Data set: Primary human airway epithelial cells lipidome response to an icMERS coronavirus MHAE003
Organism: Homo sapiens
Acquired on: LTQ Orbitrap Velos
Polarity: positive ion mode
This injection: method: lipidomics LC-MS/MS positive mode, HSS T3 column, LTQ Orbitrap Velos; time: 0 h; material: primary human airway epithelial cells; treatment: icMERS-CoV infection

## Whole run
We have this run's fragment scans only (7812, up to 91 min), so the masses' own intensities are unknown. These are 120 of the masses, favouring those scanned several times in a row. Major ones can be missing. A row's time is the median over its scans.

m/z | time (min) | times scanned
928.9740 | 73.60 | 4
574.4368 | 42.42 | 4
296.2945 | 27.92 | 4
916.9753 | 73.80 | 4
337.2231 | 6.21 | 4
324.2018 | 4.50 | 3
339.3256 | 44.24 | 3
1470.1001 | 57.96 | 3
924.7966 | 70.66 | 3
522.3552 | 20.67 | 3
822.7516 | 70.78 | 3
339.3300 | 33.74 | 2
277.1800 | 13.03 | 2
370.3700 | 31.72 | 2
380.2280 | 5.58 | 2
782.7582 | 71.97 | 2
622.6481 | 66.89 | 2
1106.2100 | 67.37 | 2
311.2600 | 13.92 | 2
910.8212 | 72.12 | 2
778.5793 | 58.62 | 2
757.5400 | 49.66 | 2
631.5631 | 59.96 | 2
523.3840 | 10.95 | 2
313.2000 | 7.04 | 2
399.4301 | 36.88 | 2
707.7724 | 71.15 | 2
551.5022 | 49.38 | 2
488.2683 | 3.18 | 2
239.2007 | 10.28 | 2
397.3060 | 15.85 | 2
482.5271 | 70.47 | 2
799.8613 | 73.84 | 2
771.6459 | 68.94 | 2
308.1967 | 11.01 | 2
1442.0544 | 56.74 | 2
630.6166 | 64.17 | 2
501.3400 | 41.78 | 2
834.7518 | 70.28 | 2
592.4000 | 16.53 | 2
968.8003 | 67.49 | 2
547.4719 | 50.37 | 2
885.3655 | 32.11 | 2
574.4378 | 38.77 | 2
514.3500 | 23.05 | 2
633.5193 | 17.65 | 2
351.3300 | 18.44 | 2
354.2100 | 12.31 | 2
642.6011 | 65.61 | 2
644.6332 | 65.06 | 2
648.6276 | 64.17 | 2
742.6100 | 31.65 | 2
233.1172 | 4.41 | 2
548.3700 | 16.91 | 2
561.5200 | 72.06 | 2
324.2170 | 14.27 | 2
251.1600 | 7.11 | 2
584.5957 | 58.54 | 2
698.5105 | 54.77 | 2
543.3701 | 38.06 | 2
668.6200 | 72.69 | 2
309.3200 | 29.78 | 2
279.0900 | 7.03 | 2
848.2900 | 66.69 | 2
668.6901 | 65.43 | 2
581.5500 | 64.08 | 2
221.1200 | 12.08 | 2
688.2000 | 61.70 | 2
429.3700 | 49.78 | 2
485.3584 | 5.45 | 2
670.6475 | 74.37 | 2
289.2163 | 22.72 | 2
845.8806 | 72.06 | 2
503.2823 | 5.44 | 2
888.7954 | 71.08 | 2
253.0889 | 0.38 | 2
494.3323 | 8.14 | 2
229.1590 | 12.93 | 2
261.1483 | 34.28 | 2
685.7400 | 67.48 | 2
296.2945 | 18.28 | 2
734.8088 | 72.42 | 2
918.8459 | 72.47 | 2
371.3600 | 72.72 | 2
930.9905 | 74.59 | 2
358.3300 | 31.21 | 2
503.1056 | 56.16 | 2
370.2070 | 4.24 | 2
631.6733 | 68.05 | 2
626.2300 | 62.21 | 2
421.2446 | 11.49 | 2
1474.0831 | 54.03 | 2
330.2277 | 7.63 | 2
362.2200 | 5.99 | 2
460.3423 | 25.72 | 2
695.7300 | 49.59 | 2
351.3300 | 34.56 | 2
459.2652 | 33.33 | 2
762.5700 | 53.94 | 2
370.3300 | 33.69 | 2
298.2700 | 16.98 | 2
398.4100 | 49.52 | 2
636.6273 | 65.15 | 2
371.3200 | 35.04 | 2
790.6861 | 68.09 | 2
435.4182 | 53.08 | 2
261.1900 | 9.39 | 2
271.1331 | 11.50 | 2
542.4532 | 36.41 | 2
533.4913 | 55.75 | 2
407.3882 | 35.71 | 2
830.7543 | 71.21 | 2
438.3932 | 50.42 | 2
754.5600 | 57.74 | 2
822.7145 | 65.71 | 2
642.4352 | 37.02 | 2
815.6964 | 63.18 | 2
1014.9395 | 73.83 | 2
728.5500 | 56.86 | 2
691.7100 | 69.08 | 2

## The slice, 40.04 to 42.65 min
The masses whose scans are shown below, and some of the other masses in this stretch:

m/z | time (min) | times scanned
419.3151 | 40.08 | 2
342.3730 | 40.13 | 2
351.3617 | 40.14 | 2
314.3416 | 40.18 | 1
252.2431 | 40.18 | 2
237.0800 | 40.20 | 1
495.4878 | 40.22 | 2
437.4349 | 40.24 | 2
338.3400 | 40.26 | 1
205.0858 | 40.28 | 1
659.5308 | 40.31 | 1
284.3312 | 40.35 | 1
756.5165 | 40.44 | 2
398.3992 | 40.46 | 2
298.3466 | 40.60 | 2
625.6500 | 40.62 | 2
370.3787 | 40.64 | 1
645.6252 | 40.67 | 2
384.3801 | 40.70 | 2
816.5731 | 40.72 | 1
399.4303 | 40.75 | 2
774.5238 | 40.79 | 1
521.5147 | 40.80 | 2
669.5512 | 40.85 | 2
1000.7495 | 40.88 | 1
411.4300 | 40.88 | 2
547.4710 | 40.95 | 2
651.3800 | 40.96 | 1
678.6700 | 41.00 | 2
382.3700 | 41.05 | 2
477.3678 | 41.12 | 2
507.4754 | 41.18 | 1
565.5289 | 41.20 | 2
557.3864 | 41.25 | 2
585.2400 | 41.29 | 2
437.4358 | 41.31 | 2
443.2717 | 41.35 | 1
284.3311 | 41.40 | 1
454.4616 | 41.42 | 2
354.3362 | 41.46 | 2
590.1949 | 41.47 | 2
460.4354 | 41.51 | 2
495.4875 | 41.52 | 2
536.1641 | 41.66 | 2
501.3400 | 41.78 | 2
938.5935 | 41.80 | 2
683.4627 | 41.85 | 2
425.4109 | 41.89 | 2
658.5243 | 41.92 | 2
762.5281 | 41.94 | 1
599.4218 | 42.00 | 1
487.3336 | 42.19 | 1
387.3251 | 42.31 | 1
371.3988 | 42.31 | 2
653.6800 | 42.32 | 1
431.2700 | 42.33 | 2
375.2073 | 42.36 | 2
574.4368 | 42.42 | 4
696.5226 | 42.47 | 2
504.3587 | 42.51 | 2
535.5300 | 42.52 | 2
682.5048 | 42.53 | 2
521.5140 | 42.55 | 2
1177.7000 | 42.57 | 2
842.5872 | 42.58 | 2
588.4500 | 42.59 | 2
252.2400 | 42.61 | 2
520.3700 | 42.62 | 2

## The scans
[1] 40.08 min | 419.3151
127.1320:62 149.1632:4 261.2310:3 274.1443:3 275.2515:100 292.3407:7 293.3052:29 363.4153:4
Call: Composition C26H43O4+; not identified further. A better scan would help confirm this. Much of the strong signal is not assigned to this ion.

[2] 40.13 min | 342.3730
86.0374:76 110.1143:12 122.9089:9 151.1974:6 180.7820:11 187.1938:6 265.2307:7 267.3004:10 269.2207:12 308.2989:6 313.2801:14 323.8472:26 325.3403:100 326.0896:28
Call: Composition C22H48NO+; not identified further. A better scan would help confirm this. Much of the strong signal is not assigned to this ion.

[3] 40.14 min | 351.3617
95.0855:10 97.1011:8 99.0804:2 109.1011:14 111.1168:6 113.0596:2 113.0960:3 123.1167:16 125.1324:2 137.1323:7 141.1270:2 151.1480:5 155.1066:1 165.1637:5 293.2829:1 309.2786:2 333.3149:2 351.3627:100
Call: Ion formula probably C24H47O+.
Peaks:
- 351.3627: C24H47O+ (precursor)
- 293.2829: C20H37O+ loss of C4H10
- 165.1637: C12H21+ loss of C12H26O
- 151.1480: C11H19+
- 141.1270: C9H17O+
- 137.1323: C10H17+
- 125.1324: C9H17+
- 123.1167: C9H15+
- 113.0960: C7H13O+
- 111.1168: C8H15+
- 109.1011: C8H13+
- 99.0804: C6H11O+
- 97.1011: C7H13+
- 95.0855: C7H11+

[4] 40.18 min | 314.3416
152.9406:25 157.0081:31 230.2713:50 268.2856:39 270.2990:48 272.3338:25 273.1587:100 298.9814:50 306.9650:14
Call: Ion formula probably C20H44NO+. Much of the strong signal is not assigned to this ion.

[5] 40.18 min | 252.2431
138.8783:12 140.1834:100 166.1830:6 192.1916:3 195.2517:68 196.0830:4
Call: Composition C15H30N3+; not identified further. A better scan would help confirm this. Much of the strong signal is not assigned to this ion.

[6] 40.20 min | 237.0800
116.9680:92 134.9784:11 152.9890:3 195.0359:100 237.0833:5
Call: Likely inorganic or metal-containing ion.

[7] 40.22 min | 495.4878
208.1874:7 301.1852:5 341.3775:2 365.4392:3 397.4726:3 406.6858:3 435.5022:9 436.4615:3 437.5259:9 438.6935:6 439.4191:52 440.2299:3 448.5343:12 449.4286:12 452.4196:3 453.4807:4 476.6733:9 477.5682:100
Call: Composition C31H63N2O2+; not identified further. A better scan would help confirm this. Much of the strong signal is not assigned to this ion.

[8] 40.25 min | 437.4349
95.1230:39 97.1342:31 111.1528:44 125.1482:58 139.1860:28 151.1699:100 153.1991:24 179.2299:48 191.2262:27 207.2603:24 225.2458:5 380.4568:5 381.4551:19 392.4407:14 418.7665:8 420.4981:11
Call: Composition C29H57O2+; not identified further. A better scan would help confirm this. Much of the strong signal is not assigned to this ion.

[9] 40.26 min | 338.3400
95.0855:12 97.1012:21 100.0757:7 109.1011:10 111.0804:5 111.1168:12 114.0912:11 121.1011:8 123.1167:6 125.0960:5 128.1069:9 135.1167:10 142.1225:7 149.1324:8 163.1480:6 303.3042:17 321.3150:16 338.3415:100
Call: Tentatively the lipid FA 22:1 amide (C22H43NO, [M+H]+).
Peaks:
- 338.3415: C22H44NO+ (precursor)
- 321.3150: C22H41O+ loss of NH3
- 303.3042: C22H39+ loss of H2O + NH3
- 163.1480: C12H19+
- 149.1324: C11H17+
- 142.1225: C8H16NO+ loss of C14H28
- 135.1167: C10H15+
- 128.1069: C7H14NO+
- 125.0960: C8H13O+
- 123.1167: C9H15+
- 121.1011: C9H13+
- 114.0912: C6H12NO+
- 111.1168: C8H15+
- 111.0804: C7H11O+
- 109.1011: C8H13+
- 100.0757: C5H10NO+
- 97.1012: C7H13+
- 95.0855: C7H11+

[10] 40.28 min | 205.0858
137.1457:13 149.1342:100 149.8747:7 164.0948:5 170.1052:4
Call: Ion formula probably C12H13O3+. Much of the strong signal is not assigned to this ion.

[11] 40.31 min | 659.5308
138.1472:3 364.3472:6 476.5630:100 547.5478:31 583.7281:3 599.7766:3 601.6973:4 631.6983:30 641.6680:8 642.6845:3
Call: Likely inorganic or metal-containing ion. A better scan would help confirm this.

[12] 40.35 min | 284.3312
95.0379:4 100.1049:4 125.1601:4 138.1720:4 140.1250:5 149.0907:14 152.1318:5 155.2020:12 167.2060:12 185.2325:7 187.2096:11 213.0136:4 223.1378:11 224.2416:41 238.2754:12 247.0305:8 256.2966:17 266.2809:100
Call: Ion formula probably C19H42N+. Much of the strong signal is not assigned to this ion.

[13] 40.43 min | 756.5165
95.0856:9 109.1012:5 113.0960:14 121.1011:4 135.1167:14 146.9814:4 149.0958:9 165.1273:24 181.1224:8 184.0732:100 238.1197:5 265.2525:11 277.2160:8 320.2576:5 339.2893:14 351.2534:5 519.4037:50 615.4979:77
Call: Composition C41H75NO9P+; not identified further. Class: Glycerophospholipids.
Peaks:
- 615.4979: C39H67O5+ loss of C2H8NO4P
- 519.4037: C32H55O5+
- 351.2534: C21H35O4+
- 339.2893: C21H39O3+
- 320.2576: C20H34NO2+
- 277.2160: C18H29O2+
- 265.2525: C18H33O+
- 238.1197: C9H21NO4P+
- 184.0732: C5H15NO4P+
- 181.1224: C11H17O2+
- 165.1273: C11H17O+
- 149.0958: C10H13O+
- 135.1167: C10H15+
- 121.1011: C9H13+
- 113.0960: C7H13O+
- 109.1012: C8H13+
- 95.0856: C7H11+

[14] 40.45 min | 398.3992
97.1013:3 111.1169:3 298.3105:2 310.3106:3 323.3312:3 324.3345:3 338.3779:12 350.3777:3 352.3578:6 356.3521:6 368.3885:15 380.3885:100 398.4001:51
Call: Likely formula C25H51NO2 ([M+H]+, ion C25H52NO2+).
Peaks:
- 398.4001: C25H52NO2+ (precursor)
- 380.3885: C25H50NO+ loss of H2O
- 368.3885: C24H50NO+ loss of CH2O
- 356.3521: C22H46NO2+ loss of C3H6
- 352.3578: C23H46NO+ loss of C2H6O
- 338.3779: C23H48N+ loss of C2H4O2
Possible structures for C25H51NO2 [M+H]+ (probability):
- N-(3-hydroxypropyl)docosanamide, CCCCCCCCCCCCCCCCCCCCCC(=O)NCCCO: 0.35
- N-(2-hydroxypropyl)docosanamide, CCCCCCCCCCCCCCCCCCCCCC(=O)NCC(C)O: 0.08
- something else: 0.57

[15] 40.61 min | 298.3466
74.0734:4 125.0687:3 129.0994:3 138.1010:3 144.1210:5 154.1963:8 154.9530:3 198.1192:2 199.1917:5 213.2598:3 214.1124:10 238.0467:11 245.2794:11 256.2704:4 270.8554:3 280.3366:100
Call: Ion formula probably C20H44N+.

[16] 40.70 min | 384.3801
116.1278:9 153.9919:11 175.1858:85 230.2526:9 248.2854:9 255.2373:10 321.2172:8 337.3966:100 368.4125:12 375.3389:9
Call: Ion formula probably C24H50NO2+. A better scan would help confirm this. Much of the strong signal is not assigned to this ion.

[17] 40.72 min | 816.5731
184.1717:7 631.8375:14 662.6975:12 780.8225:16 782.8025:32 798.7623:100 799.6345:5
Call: Ion formula probably C44H83NO10P+. A better scan would help confirm this. Much of the strong signal is not assigned to this ion.

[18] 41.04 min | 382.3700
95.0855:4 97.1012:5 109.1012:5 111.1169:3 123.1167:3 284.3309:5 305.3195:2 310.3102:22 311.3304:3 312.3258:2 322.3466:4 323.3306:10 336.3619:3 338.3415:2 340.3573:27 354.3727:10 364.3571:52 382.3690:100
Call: Low-mass fragments fit 111.1169 C8H15+, 109.1012 C8H13+, 97.1012 C7H13+, 95.0855 C7H11+. No formula scored well. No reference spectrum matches.

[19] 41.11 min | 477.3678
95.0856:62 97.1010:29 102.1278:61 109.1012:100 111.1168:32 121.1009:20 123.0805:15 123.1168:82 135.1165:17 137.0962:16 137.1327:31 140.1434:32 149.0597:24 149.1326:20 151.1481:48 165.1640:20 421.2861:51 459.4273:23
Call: Low-mass fragments fit 165.1640 C12H21+, 151.1481 C11H19+, 149.1326 C11H17+, 140.1434 C9H18N+, 137.1327 C10H17+, 135.1165 C10H15+, 123.1168 C9H15+, 121.1009 C9H13+, 111.1168 C8H15+, 109.1012 C8H13+, 102.1278 C6H16N+, 97.1010 C7H13+, 95.0856 C7H11+. Formula candidates: C28H49N2O4+ 0.45. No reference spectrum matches.

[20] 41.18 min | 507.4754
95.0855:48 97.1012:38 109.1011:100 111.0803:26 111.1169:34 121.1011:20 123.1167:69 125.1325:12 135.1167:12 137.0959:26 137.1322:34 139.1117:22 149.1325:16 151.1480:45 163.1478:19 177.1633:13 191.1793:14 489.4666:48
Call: Composition C33H63O3+; not identified further.
Peaks:
- 489.4666: C33H61O2+ loss of H2O
- 191.1793: C14H23+
- 177.1633: C13H21+
- 163.1478: C12H19+
- 151.1480: C11H19+
- 149.1325: C11H17+
- 139.1117: C9H15O+
- 137.1322: C10H17+
- 137.0959: C9H13O+
- 135.1167: C10H15+
- 125.1325: C9H17+
- 123.1167: C9H15+
- 121.1011: C9H13+
- 111.1169: C8H15+
- 111.0803: C7H11O+
- 109.1011: C8H13+
- 97.1012: C7H13+
- 95.0855: C7H11+

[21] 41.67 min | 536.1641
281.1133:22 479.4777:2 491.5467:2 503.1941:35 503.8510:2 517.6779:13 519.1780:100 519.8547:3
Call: Likely siloxane background ion. A better scan would help confirm this.

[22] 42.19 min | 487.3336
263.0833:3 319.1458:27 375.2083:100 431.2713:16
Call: Likely formula C30H47O3P ([M+H]+, ion C30H48O3P+). Class: Benzene and substituted derivatives.
Peaks:
- 431.2713: C26H40O3P+ loss of C4H8
- 375.2083: C22H32O3P+ loss of C8H16
- 319.1458: C18H24O3P+ loss of C12H24
Possible structures for C30H47O3P [M+H]+ (probability):
- CCP(=O)(Oc1ccc(C(C)(C)C)cc1C(C)(C)C)Oc1ccc(C(C)(C)C)cc1C(C)(C)C (in silico): 0.08
- bis(2,4-ditert-butyl-6-methylphenyl) hydrogen phosphite, Cc1cc(C(C)(C)C)cc(C(C)(C)C)c1OP(O)Oc1c(C)cc(C(C)(C)C)cc1C(C)(C)C: 0.06
- bis(2,4-ditert-butylphenyl) ethyl phosphite, CCOP(Oc1ccc(C(C)(C)C)cc1C(C)(C)C)Oc1ccc(C(C)(C)C)cc1C(C)(C)C: 0.04
- bis(2,6-ditert-butyl-4-methylphenyl) hydrogen phosphite, Cc1cc(C(C)(C)C)c(OP(O)Oc2c(C(C)(C)C)cc(C)cc2C(C)(C)C)c(C(C)(C)C)c1: 0.04
- something else: 0.78

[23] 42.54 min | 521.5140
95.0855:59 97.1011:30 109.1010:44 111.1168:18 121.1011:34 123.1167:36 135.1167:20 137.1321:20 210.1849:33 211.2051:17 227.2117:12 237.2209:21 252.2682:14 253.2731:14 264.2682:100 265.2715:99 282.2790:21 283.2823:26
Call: Low-mass fragments fit 137.1321 C10H17+, 135.1167 C10H15+, 123.1167 C9H15+, 121.1011 C9H13+, 111.1168 C8H15+, 109.1010 C8H13+, 97.1011 C7H13+, 95.0855 C7H11+. No formula scored well. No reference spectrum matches.

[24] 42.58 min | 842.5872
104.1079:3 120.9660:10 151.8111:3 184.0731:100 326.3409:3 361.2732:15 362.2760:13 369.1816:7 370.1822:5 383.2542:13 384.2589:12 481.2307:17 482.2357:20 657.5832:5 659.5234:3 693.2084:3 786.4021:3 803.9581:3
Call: Ion formula probably C46H85NO10P+.
Peaks:
- 657.5832: C43H77O4+ loss of C3H8NO6P
- 383.2542: C18H40O6P+
- 369.1816: C19H30O5P+
- 361.2732: C23H37O3+
- 184.0731: C5H15NO4P+

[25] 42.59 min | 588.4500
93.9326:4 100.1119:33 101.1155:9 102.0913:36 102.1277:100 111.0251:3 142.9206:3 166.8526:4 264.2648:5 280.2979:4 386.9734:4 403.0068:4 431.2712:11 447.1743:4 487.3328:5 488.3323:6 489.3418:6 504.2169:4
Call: Low-mass fragments fit 102.1277 C6H16N+, 100.1119 C6H14N+. No formula scored well. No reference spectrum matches.

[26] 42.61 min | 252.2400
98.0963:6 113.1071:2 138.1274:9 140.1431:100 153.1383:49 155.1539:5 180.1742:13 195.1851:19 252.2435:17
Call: Likely formula C15H29N3 ([M+H]+, ion C15H30N3+).
Peaks:
- 252.2435: C15H30N3+ (precursor)
- 195.1851: C12H23N2+ loss of C3H7N
- 180.1742: C12H22N+ loss of C3H8N2
- 155.1539: C9H19N2+ loss of C6H11N
- 153.1383: C9H17N2+ loss of C6H13N
- 140.1431: C9H18N+ loss of C6H12N2
- 138.1274: C9H16N+ loss of C6H14N2
- 98.0963: C6H12N+ loss of C9H18N2

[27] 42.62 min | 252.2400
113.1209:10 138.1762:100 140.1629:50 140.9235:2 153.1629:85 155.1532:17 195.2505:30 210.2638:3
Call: No formula scored well. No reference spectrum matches.

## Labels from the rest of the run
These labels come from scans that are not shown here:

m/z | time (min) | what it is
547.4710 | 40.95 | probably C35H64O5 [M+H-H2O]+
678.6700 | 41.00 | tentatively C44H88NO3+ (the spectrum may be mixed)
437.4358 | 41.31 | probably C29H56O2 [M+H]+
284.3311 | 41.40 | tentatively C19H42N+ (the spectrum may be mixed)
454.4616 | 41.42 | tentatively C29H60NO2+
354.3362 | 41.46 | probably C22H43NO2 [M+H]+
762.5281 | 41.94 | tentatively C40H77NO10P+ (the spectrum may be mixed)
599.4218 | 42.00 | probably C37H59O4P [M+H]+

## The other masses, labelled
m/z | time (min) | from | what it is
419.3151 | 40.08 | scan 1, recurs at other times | probably C26H43O4+ (the spectrum may be mixed) (perhaps background, or a peak's tail)
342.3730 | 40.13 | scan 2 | probably C22H48NO+ (the spectrum may be mixed)
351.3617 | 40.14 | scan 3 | tentatively C24H47O+
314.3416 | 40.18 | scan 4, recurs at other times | tentatively C20H44NO+ (the spectrum may be mixed) (perhaps background, or a peak's tail)
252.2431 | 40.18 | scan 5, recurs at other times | probably C15H30N3+ (the spectrum may be mixed) (perhaps background, or a peak's tail)
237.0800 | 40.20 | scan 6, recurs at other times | probably an inorganic or metal-containing ion (perhaps background, or a peak's tail)
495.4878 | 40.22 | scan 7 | probably C31H63N2O2+ (the spectrum may be mixed)
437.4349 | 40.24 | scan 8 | probably C29H57O2+ (the spectrum may be mixed)
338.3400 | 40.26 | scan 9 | tentatively FA 22:1 amide, C22H43NO [M+H]+, usually a lab contaminant
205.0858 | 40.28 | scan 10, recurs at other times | tentatively C12H13O3+ (the spectrum may be mixed) (perhaps background, or a peak's tail)
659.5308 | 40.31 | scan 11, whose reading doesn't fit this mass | unlabelled
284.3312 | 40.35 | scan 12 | tentatively C19H42N+ (the spectrum may be mixed)
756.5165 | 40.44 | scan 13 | C41H75NO9P+
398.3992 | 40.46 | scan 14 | probably C25H51NO2 [M+H]+
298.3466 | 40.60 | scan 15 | tentatively C20H44N+
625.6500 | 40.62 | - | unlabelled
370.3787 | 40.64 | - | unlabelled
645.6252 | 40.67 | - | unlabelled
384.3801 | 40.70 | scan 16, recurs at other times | tentatively C24H50NO2+ (the spectrum may be mixed) (perhaps background, or a peak's tail)
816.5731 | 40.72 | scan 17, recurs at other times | tentatively C44H83NO10P+ (the spectrum may be mixed) (perhaps background, or a peak's tail)
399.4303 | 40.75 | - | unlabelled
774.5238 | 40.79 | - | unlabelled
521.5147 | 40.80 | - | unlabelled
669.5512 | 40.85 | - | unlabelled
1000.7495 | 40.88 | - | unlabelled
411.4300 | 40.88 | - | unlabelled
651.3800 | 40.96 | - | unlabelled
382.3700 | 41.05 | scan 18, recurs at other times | unlabelled (perhaps background, or a peak's tail)
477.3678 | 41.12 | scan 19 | unlabelled
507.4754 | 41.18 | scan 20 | C33H63O3+
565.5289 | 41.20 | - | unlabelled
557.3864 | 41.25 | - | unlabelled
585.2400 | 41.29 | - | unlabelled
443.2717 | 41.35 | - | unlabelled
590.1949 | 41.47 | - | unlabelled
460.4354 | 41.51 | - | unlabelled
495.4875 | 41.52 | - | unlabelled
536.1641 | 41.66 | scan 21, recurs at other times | probably a siloxane background ion (perhaps background, or a peak's tail)
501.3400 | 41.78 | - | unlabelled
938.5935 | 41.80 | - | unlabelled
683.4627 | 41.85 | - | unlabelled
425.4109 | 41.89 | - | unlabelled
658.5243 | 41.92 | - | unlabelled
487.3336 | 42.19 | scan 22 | probably C30H47O3P [M+H]+
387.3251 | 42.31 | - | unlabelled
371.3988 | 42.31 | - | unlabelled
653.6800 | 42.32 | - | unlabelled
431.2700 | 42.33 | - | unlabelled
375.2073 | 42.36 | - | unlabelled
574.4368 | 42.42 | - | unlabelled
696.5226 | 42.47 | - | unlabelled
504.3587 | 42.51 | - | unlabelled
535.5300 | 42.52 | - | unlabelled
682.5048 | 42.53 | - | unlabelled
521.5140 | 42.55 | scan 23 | unlabelled
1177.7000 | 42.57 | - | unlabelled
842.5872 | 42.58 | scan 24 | tentatively C46H85NO10P+
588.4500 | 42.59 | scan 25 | unlabelled
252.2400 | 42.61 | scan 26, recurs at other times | probably C15H29N3 [M+H]+ (perhaps background, or a peak's tail)
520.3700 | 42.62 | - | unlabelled